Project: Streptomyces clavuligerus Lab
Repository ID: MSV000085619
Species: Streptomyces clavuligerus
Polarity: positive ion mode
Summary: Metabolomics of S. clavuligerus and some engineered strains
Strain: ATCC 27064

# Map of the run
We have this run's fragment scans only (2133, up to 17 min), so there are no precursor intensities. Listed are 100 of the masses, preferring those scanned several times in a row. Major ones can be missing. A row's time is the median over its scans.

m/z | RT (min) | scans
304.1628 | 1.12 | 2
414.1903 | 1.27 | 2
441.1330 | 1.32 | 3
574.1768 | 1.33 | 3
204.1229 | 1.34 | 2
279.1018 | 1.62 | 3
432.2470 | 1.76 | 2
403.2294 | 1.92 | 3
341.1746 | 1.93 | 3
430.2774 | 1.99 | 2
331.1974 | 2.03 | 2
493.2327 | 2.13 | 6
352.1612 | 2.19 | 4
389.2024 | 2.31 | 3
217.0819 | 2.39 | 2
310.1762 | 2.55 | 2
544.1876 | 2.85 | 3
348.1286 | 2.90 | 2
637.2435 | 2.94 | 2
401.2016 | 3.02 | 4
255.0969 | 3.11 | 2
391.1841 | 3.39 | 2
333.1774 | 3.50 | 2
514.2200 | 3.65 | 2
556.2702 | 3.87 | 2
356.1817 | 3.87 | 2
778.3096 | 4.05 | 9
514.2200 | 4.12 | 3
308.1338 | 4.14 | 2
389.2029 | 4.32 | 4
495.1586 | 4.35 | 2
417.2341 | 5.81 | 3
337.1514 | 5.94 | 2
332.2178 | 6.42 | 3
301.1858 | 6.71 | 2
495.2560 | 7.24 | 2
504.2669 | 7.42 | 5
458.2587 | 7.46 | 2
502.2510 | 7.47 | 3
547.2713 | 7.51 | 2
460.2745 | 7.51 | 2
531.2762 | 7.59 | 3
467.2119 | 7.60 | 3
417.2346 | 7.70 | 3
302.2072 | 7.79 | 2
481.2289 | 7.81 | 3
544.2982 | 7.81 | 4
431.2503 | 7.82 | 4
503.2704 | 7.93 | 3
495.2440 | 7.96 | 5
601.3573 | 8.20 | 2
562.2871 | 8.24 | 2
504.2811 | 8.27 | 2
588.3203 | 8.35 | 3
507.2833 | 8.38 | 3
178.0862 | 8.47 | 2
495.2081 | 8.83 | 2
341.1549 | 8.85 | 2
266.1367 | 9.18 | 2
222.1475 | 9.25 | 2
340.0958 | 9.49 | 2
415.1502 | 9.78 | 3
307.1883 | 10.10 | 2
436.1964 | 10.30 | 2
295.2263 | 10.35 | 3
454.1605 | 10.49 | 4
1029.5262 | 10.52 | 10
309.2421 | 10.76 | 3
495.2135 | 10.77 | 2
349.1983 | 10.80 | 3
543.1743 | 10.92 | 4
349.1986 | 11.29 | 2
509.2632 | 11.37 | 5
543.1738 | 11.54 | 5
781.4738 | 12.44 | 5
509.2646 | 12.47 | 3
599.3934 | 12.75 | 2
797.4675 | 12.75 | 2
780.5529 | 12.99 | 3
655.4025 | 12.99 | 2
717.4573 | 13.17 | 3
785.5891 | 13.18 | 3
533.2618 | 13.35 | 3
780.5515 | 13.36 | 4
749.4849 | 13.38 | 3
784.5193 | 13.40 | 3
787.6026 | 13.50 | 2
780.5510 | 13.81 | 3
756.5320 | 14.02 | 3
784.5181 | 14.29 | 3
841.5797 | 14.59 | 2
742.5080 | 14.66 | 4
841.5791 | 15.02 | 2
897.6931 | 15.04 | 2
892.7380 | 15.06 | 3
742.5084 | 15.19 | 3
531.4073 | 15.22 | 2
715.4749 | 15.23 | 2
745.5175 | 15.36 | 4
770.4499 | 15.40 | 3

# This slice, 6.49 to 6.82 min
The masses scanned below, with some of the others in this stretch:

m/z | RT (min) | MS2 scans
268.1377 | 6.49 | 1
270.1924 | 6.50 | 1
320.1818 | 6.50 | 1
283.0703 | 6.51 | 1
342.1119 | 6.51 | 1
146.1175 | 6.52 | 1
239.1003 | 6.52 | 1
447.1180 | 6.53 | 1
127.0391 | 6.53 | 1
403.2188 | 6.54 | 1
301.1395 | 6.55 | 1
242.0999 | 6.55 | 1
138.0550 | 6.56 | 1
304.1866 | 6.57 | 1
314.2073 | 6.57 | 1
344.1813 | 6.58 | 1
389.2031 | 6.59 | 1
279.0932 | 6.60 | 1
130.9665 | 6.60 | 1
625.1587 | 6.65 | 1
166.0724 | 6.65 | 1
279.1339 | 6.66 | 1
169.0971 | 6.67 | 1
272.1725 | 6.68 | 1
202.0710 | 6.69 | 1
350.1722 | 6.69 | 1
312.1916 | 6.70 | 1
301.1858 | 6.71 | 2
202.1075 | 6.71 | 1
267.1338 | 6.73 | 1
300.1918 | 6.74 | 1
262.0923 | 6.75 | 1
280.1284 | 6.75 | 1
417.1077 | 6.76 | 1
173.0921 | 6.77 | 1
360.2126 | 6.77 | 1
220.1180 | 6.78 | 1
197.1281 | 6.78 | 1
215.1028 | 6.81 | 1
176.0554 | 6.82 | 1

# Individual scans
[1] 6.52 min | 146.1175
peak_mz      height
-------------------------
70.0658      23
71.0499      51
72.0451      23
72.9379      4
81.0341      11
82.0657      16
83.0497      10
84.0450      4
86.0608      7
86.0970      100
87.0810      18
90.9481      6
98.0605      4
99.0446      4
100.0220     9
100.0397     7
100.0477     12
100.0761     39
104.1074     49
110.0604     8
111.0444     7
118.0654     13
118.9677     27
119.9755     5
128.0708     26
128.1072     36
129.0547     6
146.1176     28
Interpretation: Ion formula C7H16NO2+; adduct and structure open. Confidence 1.00.
Peak assignments:
  146.1176 C7H16NO2+ precursor
  128.1072 C7H14NO+ (loss of H2O)
  104.1074 C5H14NO+ (loss of C2H2O)
  100.0761 C5H10NO+ (loss of C2H6O)
  98.0605 C5H8NO+
  87.0810 C5H11O+ (loss of C2H5NO)
  86.0970 C5H12N+ (loss of C2H4O2)
  86.0608 C4H8NO+ (loss of C3H8O)
  83.0497 C5H7O+
  82.0657 C5H8N+
  72.0451 C3H6NO+ (loss of C4H10O)
  71.0499 C4H7O+ (loss of C3H9NO)
  70.0658 C4H8N+ (loss of C3H8O2)

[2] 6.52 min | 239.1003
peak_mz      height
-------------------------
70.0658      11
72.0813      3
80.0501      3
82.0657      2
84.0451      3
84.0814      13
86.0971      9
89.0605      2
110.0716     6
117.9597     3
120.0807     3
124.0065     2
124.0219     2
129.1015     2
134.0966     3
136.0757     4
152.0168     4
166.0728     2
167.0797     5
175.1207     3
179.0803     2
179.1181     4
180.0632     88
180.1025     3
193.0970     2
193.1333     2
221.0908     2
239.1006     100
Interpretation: Tentatively CC(CC(N)=O)N1CC(O)CC1C(=O)O or a related isomer (C9H16N2O4, [M+Na]+). Confidence 0.51. Likely class: Carboxylic acids and derivatives.
Peak assignments:
  239.1006 C9H16N2NaO4+ precursor
  180.0632 C7H11NNaO3+ (loss of C2H5NO)
  167.0797 C6H12N2NaO2+ (loss of C3H4O2)
  136.0757 C8H10NO+
  86.0971 C5H12N+ (loss of C4H4NNaO4)
  84.0814 C5H10N+ (loss of C4H6NNaO4)
  70.0658 C4H8N+ (loss of C5H8NNaO4)
Chance of each structure for C9H16N2O4 [M+Na]+:
  CC(CC(N)=O)N1CC(O)CC1C(=O)O 41%
  2,5-Bis(acetylamino)pentanoic acid, CC(=O)NCCCC(NC(C)=O)C(=O)O 4%
  not listed 55%

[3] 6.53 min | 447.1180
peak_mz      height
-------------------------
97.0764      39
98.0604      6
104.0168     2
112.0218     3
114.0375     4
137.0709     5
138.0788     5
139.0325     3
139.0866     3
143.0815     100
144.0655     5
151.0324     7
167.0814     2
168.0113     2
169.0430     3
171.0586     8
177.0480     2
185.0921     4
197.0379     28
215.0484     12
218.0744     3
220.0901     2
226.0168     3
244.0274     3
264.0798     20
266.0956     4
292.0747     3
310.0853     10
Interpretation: [M+H]+ of C16H22N4O9S; best candidate, uncertain: Cephamycin C, COC1(NC(=O)CCCC(N)C(=O)O)C(=O)N2C(C(=O)O)=C(COC(N)=O)CSC21. Confidence 0.69.
Peak assignments:
  310.0853 C13H16N3O4S+ (loss of C3H7NO5)
  264.0798 C12H14N3O2S+ (loss of C4H9NO7)
  215.0484 C8H11N2O3S+
  197.0379 C8H9N2O2S+
  185.0921 C8H13N2O3+
  171.0586 C7H11N2OS+
  151.0324 C7H7N2S+
  144.0655 C6H10NO3+
  143.0815 C6H11N2O2+
  137.0709 C7H9N2O+
  98.0604 C5H8NO+
  97.0764 C5H9N2+
Chance of each structure for C16H22N4O9S [M+H]+:
  Cephamycin C, COC1(NC(=O)CCCC(N)C(=O)O)C(=O)N2C(C(=O)O)=C(COC(N)=O)CSC21 69%
  not listed 31%

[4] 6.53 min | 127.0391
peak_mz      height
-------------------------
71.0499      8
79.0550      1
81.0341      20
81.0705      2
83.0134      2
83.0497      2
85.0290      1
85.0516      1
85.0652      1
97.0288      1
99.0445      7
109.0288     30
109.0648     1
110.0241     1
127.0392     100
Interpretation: Level 3: related to the [M+H-H2O]+ ion of 3,4-dihydroxyphenylglycol, OCC(O)c1ccc(O)c(O)c1, with -C2H2 (-26.0157 Da). Ion formula C6H7O3+. The scaffold is a hypothesis.
Peak assignments:
  127.0392 C6H7O3+ precursor
  109.0288 C6H5O2+ (loss of H2O)
  99.0445 C5H7O2+ (loss of CO)
  97.0288 C5H5O2+ (loss of CH2O)
  85.0290 C4H5O2+ (loss of C2H2O)
  83.0497 C5H7O+ (loss of CO2)
  83.0134 C4H3O2+ (loss of C2H4O)
  81.0341 C5H5O+ (loss of CH2O2)
  71.0499 C4H7O+ (loss of C2O2)

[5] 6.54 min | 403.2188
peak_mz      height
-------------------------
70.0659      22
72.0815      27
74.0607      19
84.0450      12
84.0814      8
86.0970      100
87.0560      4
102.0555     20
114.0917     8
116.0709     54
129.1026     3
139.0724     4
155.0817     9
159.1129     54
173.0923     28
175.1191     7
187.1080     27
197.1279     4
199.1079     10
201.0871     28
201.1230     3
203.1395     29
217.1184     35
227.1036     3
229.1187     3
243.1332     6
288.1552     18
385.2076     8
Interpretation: C17H31N4O7+; most likely C17H30N4O7 as [M+H]+. No structure assigned. Confidence 0.91.
Peak assignments:
  288.1552 C12H22N3O5+ (loss of C5H9NO2)
  217.1184 C9H17N2O4+ (loss of C8H14N2O3)
  203.1395 C9H19N2O3+
  201.0871 C8H13N2O4+
  199.1079 C9H15N2O3+
  187.1080 C8H15N2O3+
  175.1191 C6H15N4O2+
  173.0923 C7H13N2O3+
  159.1129 C7H15N2O2+
  155.0817 C7H11N2O2+
  139.0724 C3H11N2O4+
  116.0709 C5H10NO2+
  114.0917 C6H12NO+
  102.0555 C4H8NO2+
  86.0970 C5H12N+
  84.0814 C5H10N+
  84.0450 C4H6NO+
  74.0607 C3H8NO+
  72.0815 C4H10N+
  70.0659 C4H8N+
Chance of each structure for C17H30N4O7 [M+H]+:
  CC(C)C(NC(=O)C(N)CO)C(=O)NC(C(=O)N1CCCC1C(=O)O)C(C)O (in silico) 7%
  CC(C)C(N)C(=O)NC(CO)C(=O)NC(C(=O)N1CCCC1C(=O)O)C(C)O (in silico) 5%
  CCC(C)C(NC(=O)C(CO)NC(=O)C(N)CO)C(=O)N1CCCC1C(=O)O 4%
  not listed 84%

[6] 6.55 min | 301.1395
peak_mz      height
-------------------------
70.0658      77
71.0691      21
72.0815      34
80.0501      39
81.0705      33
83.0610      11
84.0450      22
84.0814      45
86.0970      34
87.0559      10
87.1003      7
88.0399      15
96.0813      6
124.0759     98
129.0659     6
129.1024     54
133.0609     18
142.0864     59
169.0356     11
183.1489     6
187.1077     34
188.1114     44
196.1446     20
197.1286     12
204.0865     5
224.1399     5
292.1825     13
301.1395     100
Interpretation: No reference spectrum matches. No confident formula. Fragments with one fitting formula: 142.0864 C7H12NO2+, 129.1024 C6H13N2O+, 129.0659 C5H9N2O2+, 124.0759 C7H10NO+, 96.0813 C6H10N+, 88.0399 C3H6NO2+, 87.0559 C3H7N2O+, 86.0970 C5H12N+, 84.0814 C5H10N+, 84.0450 C4H6NO+, 83.0610 C4H7N2+, 81.0705 C6H9+, 80.0501 C5H6N+. Often a marker: 86.0970 (leucine or isoleucine immonium), 84.0814 (lysine or pipecolate immonium), 84.0450 (glutamate or glutamine fragment); isomers are possible.

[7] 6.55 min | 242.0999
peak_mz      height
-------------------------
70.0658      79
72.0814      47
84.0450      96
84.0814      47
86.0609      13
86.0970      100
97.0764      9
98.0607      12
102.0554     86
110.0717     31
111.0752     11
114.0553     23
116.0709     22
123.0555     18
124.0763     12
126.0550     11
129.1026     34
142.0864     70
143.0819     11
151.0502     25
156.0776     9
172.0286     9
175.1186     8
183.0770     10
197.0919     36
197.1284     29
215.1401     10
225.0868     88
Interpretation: Likely pantothenic acid, CC(C)(CO)C(O)C(=O)NCCC(=O)O (C9H17NO5, [M+Na]+). Another ion of the same compound would help confirm this. Confidence 0.78.
Peak assignments:
  142.0864 C7H12NO2+ (loss of C2H5NaO3)
  126.0550 C6H8NO2+
  124.0763 C7H10NO+
  116.0709 C5H10NO2+ (loss of C4H7NaO3)
  114.0553 C5H8NO2+ (loss of C4H9NaO3)
  102.0554 C4H8NO2+ (loss of C5H9NaO3)
  98.0607 C5H8NO+ (loss of C4H9NaO4)
  86.0970 C5H12N+ (loss of C4H5NaO5)
  86.0609 C4H8NO+ (loss of C5H9NaO4)
  84.0814 C5H10N+ (loss of C4H7NaO5)
  84.0450 C4H6NO+ (loss of C5H11NaO4)
  72.0814 C4H10N+ (loss of C5H7NaO5)
  70.0658 C4H8N+ (loss of C5H9NaO5)

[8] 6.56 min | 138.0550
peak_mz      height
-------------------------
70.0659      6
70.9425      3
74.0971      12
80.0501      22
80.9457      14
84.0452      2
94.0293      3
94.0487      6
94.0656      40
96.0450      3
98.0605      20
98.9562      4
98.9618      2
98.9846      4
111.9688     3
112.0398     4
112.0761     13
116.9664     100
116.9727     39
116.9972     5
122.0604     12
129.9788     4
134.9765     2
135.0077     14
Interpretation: Ion formula C7H8NO2+; adduct and structure open. Much of the strong signal is not assigned to this ion.

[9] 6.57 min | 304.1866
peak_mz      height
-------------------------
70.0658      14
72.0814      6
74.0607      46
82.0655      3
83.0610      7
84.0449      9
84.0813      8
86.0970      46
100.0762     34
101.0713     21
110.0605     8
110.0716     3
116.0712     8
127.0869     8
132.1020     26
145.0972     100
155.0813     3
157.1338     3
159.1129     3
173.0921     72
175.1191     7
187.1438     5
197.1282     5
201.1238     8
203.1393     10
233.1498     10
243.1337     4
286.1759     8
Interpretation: C13H26N3O5+; most likely C13H25N3O5 as [M+H]+. No structure assigned. Confidence 0.99.
Peak assignments:
  286.1759 C13H24N3O4+ (loss of H2O)
  233.1498 C10H21N2O4+ (loss of C3H5NO)
  203.1393 C9H19N2O3+ (loss of C4H7NO2)
  201.1238 C9H17N2O3+ (loss of C4H9NO2)
  197.1282 C10H17N2O2+ (loss of C3H9NO3)
  187.1438 C9H19N2O2+ (loss of C4H7NO3)
  173.0921 C7H13N2O3+ (loss of C6H13NO2)
  145.0972 C6H13N2O2+ (loss of C7H13NO3)
  132.1020 C6H14NO2+ (loss of C7H12N2O3)
  127.0869 C6H11N2O+ (loss of C7H15NO4)
  116.0712 C5H10NO2+ (loss of C8H16N2O3)
  110.0605 C6H8NO+ (loss of C7H18N2O4)
  101.0713 C4H9N2O+
  100.0762 C5H10NO+
  86.0970 C5H12N+
  84.0813 C5H10N+
  84.0449 C4H6NO+
  83.0610 C4H7N2+
  74.0607 C3H8NO+
  72.0814 C4H10N+
  70.0658 C4H8N+
Chance of each structure for C13H25N3O5 [M+H]+:
  Ala-Thr-Leu, CC(C)CC(NC(=O)C(NC(=O)C(C)N)C(C)O)C(=O)O 11%
  Thr-Ala-Leu, CC(C)CC(NC(=O)C(C)NC(=O)C(N)C(C)O)C(=O)O 6%
  Ala-Thr-Ile, CCC(C)C(NC(=O)C(NC(=O)C(C)N)C(C)O)C(=O)O 4%
  not listed 79%

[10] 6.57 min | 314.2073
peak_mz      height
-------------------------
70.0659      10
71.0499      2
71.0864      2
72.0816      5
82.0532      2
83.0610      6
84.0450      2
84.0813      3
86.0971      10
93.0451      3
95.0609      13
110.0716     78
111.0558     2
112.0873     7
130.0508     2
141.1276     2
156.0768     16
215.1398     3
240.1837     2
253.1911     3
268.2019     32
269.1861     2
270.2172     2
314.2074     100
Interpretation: Level 3: related to the [M+H]+ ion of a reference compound, CCCCCCCCC(=O)NC(Cc1c[nH]cn1)C(=O)O, with +H2O (+18.0106 Da). That gives C15H28N3O4+. Most simply water added: a hydrated form, or a less dehydrated ion of the same compound, position undetermined. The formula is firmer than the structure.
Peak assignments:
  314.2074 C15H28N3O4+ precursor
  270.2172 C14H28N3O2+ (loss of CO2)
  269.1861 C14H25N2O3+ (loss of CH3NO)
  268.2019 C14H26N3O2+ (loss of CH2O2)
  253.1911 C14H25N2O2+ (loss of CH3NO2)
  156.0768 C6H10N3O2+ (loss of C9H18O2)
  141.1276 C9H17O+ (loss of C6H11N3O3)
  112.0873 C5H10N3+
  111.0558 C5H7N2O+
  110.0716 C5H8N3+
  95.0609 C5H7N2+
  93.0451 C5H5N2+
  86.0971 C5H12N+
  84.0813 C5H10N+
  84.0450 C4H6NO+
  83.0610 C4H7N2+
  72.0816 C4H10N+
  71.0499 C4H7O+
  70.0659 C4H8N+

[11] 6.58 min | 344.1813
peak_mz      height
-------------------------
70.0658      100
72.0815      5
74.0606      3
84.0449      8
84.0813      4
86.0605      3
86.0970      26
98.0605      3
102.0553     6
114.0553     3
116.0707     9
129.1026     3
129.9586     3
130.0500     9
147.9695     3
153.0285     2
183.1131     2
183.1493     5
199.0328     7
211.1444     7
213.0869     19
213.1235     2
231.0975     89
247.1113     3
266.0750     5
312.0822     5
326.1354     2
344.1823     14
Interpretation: Tentatively Ile-Asp-Pro, CCC(C)C(N)C(=O)NC(CC(=O)O)C(=O)N1CCCC1C(=O)O or a related isomer (C15H25N3O6, [M+H]+). Confidence 0.52. Likely class: Polypeptides.
Peak assignments:
  344.1823 C15H26N3O6+ precursor
  231.0975 C9H15N2O5+ (loss of C6H11NO)
  213.0869 C9H13N2O4+ (loss of C6H13NO2)
  211.1444 C11H19N2O2+ (loss of C4H7NO4)
  183.1493 C10H19N2O+ (loss of C5H7NO5)
  130.0500 C5H8NO3+
  116.0707 C5H10NO2+
  102.0553 C4H8NO2+
  86.0970 C5H12N+
  84.0813 C5H10N+
  84.0449 C4H6NO+
  72.0815 C4H10N+
  70.0658 C4H8N+
Chance of each structure for C15H25N3O6 [M+H]+:
  Ile-Asp-Pro, CCC(C)C(N)C(=O)NC(CC(=O)O)C(=O)N1CCCC1C(=O)O 39%
  Leu-Asp-Pro, CC(C)CC(N)C(=O)NC(CC(=O)O)C(=O)N1CCCC1C(=O)O 11%
  not listed 50%

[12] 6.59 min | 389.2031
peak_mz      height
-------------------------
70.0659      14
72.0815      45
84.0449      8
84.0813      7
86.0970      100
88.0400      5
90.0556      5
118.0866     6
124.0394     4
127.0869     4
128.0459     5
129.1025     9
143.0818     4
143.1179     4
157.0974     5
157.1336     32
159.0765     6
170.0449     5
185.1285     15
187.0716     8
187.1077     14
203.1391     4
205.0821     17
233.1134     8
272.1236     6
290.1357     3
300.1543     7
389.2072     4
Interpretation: C16H29N4O7+; most likely C16H28N4O7 as [M+H]+. No structure assigned. Confidence 0.84.
Peak assignments:
  389.2072 C16H29N4O7+ precursor
  233.1134 C9H17N2O5+ (loss of C7H12N2O2)
  205.0821 C7H13N2O5+ (loss of C9H16N2O2)
  187.1077 C8H15N2O3+
  187.0716 C7H11N2O4+
  185.1285 C9H17N2O2+
  170.0449 C7H8NO4+
  159.0765 C6H11N2O3+
  157.1336 C8H17N2O+
  157.0974 C7H13N2O2+
  143.1179 C7H15N2O+
  129.1025 C6H13N2O+
  128.0459 C4H6N3O2+
  124.0394 C6H6NO2+
  118.0866 C5H12NO2+
  90.0556 C3H8NO2+
  88.0400 C3H6NO2+
  86.0970 C5H12N+
  84.0813 C5H10N+
  84.0449 C4H6NO+
  72.0815 C4H10N+
  70.0659 C4H8N+
Chance of each structure for C16H28N4O7 [M+H]+:
  CC(C)CC(N)C(=O)NC(C)C(=O)NC(C)C(=O)NC(CC(=O)O)C(=O)O 19%
  CC(C)CC(N)C(=O)NC(C)C(=O)NC(CC(=O)O)C(=O)NC(C)C(=O)O (in silico) 3%
  not listed 78%

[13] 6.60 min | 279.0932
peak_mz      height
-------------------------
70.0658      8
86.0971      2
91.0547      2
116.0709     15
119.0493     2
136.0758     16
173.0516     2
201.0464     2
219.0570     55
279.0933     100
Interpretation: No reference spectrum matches. Candidate ion formulas, none certain: C14H13F2N2O2+, score 0.18.

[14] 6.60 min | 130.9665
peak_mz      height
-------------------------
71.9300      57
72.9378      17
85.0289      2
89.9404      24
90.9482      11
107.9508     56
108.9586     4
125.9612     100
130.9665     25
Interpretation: Reads as inorganic or metal-containing ion. Confidence 0.80.

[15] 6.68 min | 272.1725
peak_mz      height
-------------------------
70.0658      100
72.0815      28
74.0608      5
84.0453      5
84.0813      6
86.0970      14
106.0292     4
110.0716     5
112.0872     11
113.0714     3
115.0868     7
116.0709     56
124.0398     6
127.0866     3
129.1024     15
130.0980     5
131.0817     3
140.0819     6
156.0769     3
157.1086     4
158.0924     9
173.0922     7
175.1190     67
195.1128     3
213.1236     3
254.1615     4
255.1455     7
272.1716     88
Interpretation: C11H22N5O3+; most likely C11H21N5O3 as [M+H]+. No structure assigned. Confidence 0.96. Likely class: Carboxylic acids and derivatives.
Peak assignments:
  272.1716 C11H22N5O3+ precursor
  255.1455 C11H19N4O3+ (loss of NH3)
  175.1190 C6H15N4O2+ (loss of C5H7NO)
  173.0922 C7H13N2O3+ (loss of C4H9N3)
  158.0924 C6H12N3O2+ (loss of C5H10N2O)
  140.0819 C6H10N3O+ (loss of C5H12N2O2)
  130.0980 C5H12N3O+ (loss of C6H10N2O2)
  129.1024 C6H13N2O+ (loss of C5H9N3O2)
  124.0398 C6H6NO2+ (loss of C5H16N4O)
  116.0709 C5H10NO2+ (loss of C6H12N4O)
  115.0868 C5H11N2O+ (loss of C6H11N3O2)
  112.0872 C5H10N3+ (loss of C6H12N2O3)
  110.0716 C5H8N3+ (loss of C6H14N2O3)
  86.0970 C5H12N+ (loss of C6H10N4O3)
  84.0813 C5H10N+ (loss of C6H12N4O3)
  84.0453 C4H6NO+ (loss of C7H16N4O2)
  74.0608 C3H8NO+ (loss of C8H14N4O2)
  72.0815 C4H10N+
  70.0658 C4H8N+

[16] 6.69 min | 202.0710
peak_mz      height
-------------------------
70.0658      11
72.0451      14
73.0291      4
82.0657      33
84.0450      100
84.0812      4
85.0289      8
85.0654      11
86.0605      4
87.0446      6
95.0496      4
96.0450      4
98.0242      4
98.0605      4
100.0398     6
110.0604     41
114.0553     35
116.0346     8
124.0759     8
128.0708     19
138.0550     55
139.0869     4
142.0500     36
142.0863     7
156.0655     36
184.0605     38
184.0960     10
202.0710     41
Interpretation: Ion formula C8H12NO5+; adduct and structure open. Confidence 0.99. Likely class: Carboxylic acids and derivatives.
Peak assignments:
  202.0710 C8H12NO5+ precursor
  184.0605 C8H10NO4+ (loss of H2O)
  156.0655 C7H10NO3+ (loss of CH2O2)
  142.0500 C6H8NO3+ (loss of C2H4O2)
  138.0550 C7H8NO2+ (loss of CH2O2 + H2O)
  128.0708 C6H10NO2+ (loss of C2H2O3)
  124.0759 C7H10NO+ (loss of CH2O4)
  116.0346 C4H6NO3+ (loss of C4H6O2)
  114.0553 C5H8NO2+ (loss of C3H4O3)
  110.0604 C6H8NO+ (loss of C2H4O4)
  100.0398 C4H6NO2+ (loss of C4H6O3)
  98.0605 C5H8NO+ (loss of C3H4O4)
  96.0450 C5H6NO+ (loss of C3H6O4)
  95.0496 C6H7O+ (loss of C2H5NO4)
  87.0446 C4H7O2+ (loss of C4H5NO3)
  86.0605 C4H8NO+ (loss of C4H4O4)
  85.0654 C5H9O+ (loss of C3H3NO4)
  85.0289 C4H5O2+ (loss of C4H7NO3)
  84.0812 C5H10N+ (loss of C3H2O5)
  84.0450 C4H6NO+ (loss of C4H6O4)
  82.0657 C5H8N+ (loss of C3H4O5)
  73.0291 C3H5O2+ (loss of C5H7NO3)
  72.0451 C3H6NO+ (loss of C5H6O4)
  70.0658 C4H8N+ (loss of C4H4O5)

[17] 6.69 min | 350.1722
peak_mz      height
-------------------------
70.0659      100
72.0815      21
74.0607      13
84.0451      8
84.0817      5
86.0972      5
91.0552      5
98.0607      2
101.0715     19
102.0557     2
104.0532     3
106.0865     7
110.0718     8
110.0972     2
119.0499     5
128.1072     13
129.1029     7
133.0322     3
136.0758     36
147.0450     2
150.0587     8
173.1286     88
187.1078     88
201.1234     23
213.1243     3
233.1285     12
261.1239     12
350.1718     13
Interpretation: Tentatively Tyr-Pro-Ala, CC(NC(=O)C1CCCN1C(=O)C(N)Cc1ccc(O)cc1)C(=O)O or a related isomer (C17H23N3O5, [M+H]+). Confidence 0.60.
Peak assignments:
  350.1718 C17H24N3O5+ precursor
  261.1239 C14H17N2O3+ (loss of C3H7NO2)
  233.1285 C13H17N2O2+ (loss of C4H7NO3)
  201.1234 C9H17N2O3+ (loss of C8H7NO2)
  187.1078 C8H15N2O3+ (loss of C9H9NO2)
  173.1286 C8H17N2O2+ (loss of C9H7NO3)
  136.0758 C8H10NO+
  129.1029 C6H13N2O+
  128.1072 C7H14NO+
  119.0499 C8H7O+
  110.0718 C5H8N3+
  106.0865 C4H12NO2+
  101.0715 C4H9N2O+
  91.0552 C7H7+
  86.0972 C5H12N+
  84.0817 C5H10N+
  84.0451 C4H6NO+
  74.0607 C3H8NO+
  72.0815 C4H10N+
  70.0659 C4H8N+

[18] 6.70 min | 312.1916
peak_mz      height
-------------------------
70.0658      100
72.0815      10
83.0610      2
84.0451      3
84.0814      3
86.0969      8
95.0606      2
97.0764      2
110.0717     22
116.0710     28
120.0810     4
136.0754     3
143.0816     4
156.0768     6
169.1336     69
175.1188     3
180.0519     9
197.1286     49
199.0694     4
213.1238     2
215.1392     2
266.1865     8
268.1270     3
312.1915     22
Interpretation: C15H26N3O4+; most likely C15H25N3O4 as [M+H]+. No structure assigned. Confidence 0.97.
Peak assignments:
  312.1915 C15H26N3O4+ precursor
  266.1865 C14H24N3O2+ (loss of CH2O2)
  197.1286 C10H17N2O2+ (loss of C5H9NO2)
  169.1336 C9H17N2O+ (loss of C6H9NO3)
  156.0768 C6H10N3O2+ (loss of C9H16O2)
  116.0710 C5H10NO2+ (loss of C10H16N2O2)
  110.0717 C5H8N3+
  86.0969 C5H12N+
  72.0815 C4H10N+
  70.0658 C4H8N+

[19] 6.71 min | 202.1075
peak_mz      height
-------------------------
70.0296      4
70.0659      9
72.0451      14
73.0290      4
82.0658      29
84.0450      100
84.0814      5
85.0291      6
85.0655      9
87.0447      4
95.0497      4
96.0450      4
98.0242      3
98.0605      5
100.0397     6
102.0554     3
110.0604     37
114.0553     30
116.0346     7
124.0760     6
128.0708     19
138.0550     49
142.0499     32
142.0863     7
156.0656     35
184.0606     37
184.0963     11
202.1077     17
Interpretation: Ion formula C9H16NO4+; adduct and structure open. Confidence 1.00.
Peak assignments:
  202.1077 C9H16NO4+ precursor
  184.0963 C9H14NO3+ (loss of H2O)
  156.0656 C7H10NO3+ (loss of C2H6O)
  142.0863 C7H12NO2+ (loss of C2H4O2)
  142.0499 C6H8NO3+ (loss of C3H8O)
  138.0550 C7H8NO2+
  128.0708 C6H10NO2+ (loss of C3H6O2)
  124.0760 C7H10NO+ (loss of C2H6O3)
  116.0346 C4H6NO3+ (loss of C5H10O)
  114.0553 C5H8NO2+ (loss of C4H8O2)
  110.0604 C6H8NO+ (loss of C3H8O3)
  100.0397 C4H6NO2+ (loss of C5H10O2)
  98.0605 C5H8NO+ (loss of C4H8O3)
  96.0450 C5H6NO+ (loss of C4H10O3)
  95.0497 C6H7O+ (loss of C3H9NO3)
  87.0447 C4H7O2+ (loss of C5H9NO2)
  85.0655 C5H9O+ (loss of C4H7NO3)
  85.0291 C4H5O2+ (loss of C5H11NO2)
  84.0814 C5H10N+ (loss of C4H6O4)
  84.0450 C4H6NO+ (loss of C5H10O3)
  82.0658 C5H8N+ (loss of C4H8O4)
  72.0451 C3H6NO+ (loss of C6H10O3)
  70.0659 C4H8N+ (loss of C5H8O4)

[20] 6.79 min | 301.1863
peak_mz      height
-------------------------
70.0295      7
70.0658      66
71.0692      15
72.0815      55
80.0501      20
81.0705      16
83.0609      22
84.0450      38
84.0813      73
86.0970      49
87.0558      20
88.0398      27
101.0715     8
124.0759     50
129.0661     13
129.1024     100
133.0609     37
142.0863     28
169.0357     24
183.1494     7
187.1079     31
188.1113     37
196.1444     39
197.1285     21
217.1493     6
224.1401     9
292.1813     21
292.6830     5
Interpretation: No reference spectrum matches. No confident formula. Fragments with one fitting formula: 142.0863 C7H12NO2+, 129.1024 C6H13N2O+, 129.0661 C5H9N2O2+, 124.0759 C7H10NO+, 101.0715 C4H9N2O+, 88.0398 C3H6NO2+, 87.0558 C3H7N2O+, 86.0970 C5H12N+, 84.0813 C5H10N+, 84.0450 C4H6NO+, 83.0609 C4H7N2+, 81.0705 C6H9+, 80.0501 C5H6N+. Often a marker: 86.0970 (leucine or isoleucine immonium), 84.0813 (lysine or pipecolate immonium), 84.0450 (glutamate or glutamine fragment); isomers are possible.

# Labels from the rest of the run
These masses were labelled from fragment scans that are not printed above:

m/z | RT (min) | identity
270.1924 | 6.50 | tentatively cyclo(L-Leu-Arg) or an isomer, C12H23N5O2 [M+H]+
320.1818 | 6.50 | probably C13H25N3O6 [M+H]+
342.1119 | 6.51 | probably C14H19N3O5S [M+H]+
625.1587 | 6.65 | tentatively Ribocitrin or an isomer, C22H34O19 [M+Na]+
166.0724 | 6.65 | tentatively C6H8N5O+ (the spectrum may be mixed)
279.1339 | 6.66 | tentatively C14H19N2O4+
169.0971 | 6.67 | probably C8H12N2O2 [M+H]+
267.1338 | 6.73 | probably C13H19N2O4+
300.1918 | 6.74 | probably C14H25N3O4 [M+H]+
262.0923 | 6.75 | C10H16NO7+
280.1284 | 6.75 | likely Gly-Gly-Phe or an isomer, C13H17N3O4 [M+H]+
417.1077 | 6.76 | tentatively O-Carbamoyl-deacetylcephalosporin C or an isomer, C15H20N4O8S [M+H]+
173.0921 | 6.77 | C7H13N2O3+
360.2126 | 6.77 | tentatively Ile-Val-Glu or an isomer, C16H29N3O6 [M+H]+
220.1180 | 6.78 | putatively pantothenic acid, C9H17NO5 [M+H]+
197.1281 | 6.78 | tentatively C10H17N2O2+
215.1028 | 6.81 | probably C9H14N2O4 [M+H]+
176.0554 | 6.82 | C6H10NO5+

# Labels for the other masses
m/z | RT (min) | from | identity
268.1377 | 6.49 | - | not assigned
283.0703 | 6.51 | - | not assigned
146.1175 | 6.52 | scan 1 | C7H16NO2+
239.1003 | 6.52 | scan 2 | tentatively CC(CC(N)=O)N1CC(O)CC1C(=O)O or an isomer, C9H16N2O4 [M+Na]+
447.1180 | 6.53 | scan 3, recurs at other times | tentatively Cephamycin C, C16H22N4O9S [M+H]+ (perhaps background, or a peak's tail)
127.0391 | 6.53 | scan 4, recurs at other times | C6H7O3+ (perhaps background, or a peak's tail)
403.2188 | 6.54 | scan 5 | probably C17H30N4O7 [M+H]+
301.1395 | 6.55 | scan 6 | not assigned
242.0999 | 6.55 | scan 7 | likely pantothenic acid, C9H17NO5 [M+Na]+
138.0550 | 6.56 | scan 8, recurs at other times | probably C7H8NO2+ (the spectrum may be mixed) (perhaps background, or a peak's tail)
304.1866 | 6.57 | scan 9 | probably C13H25N3O5 [M+H]+
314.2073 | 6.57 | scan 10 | C15H28N3O4+
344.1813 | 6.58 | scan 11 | tentatively Ile-Asp-Pro or an isomer, C15H25N3O6 [M+H]+
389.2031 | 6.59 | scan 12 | probably C16H28N4O7 [M+H]+
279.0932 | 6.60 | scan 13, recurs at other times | not assigned (perhaps background, or a peak's tail)
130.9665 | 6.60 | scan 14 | probably an inorganic or metal-containing ion
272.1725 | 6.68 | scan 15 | probably C11H21N5O3 [M+H]+
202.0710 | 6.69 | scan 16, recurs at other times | C8H12NO5+ (perhaps background, or a peak's tail)
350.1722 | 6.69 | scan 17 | tentatively Tyr-Pro-Ala or an isomer, C17H23N3O5 [M+H]+
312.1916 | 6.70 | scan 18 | probably C15H25N3O4 [M+H]+
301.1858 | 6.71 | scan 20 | not assigned
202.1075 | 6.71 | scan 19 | C9H16NO4+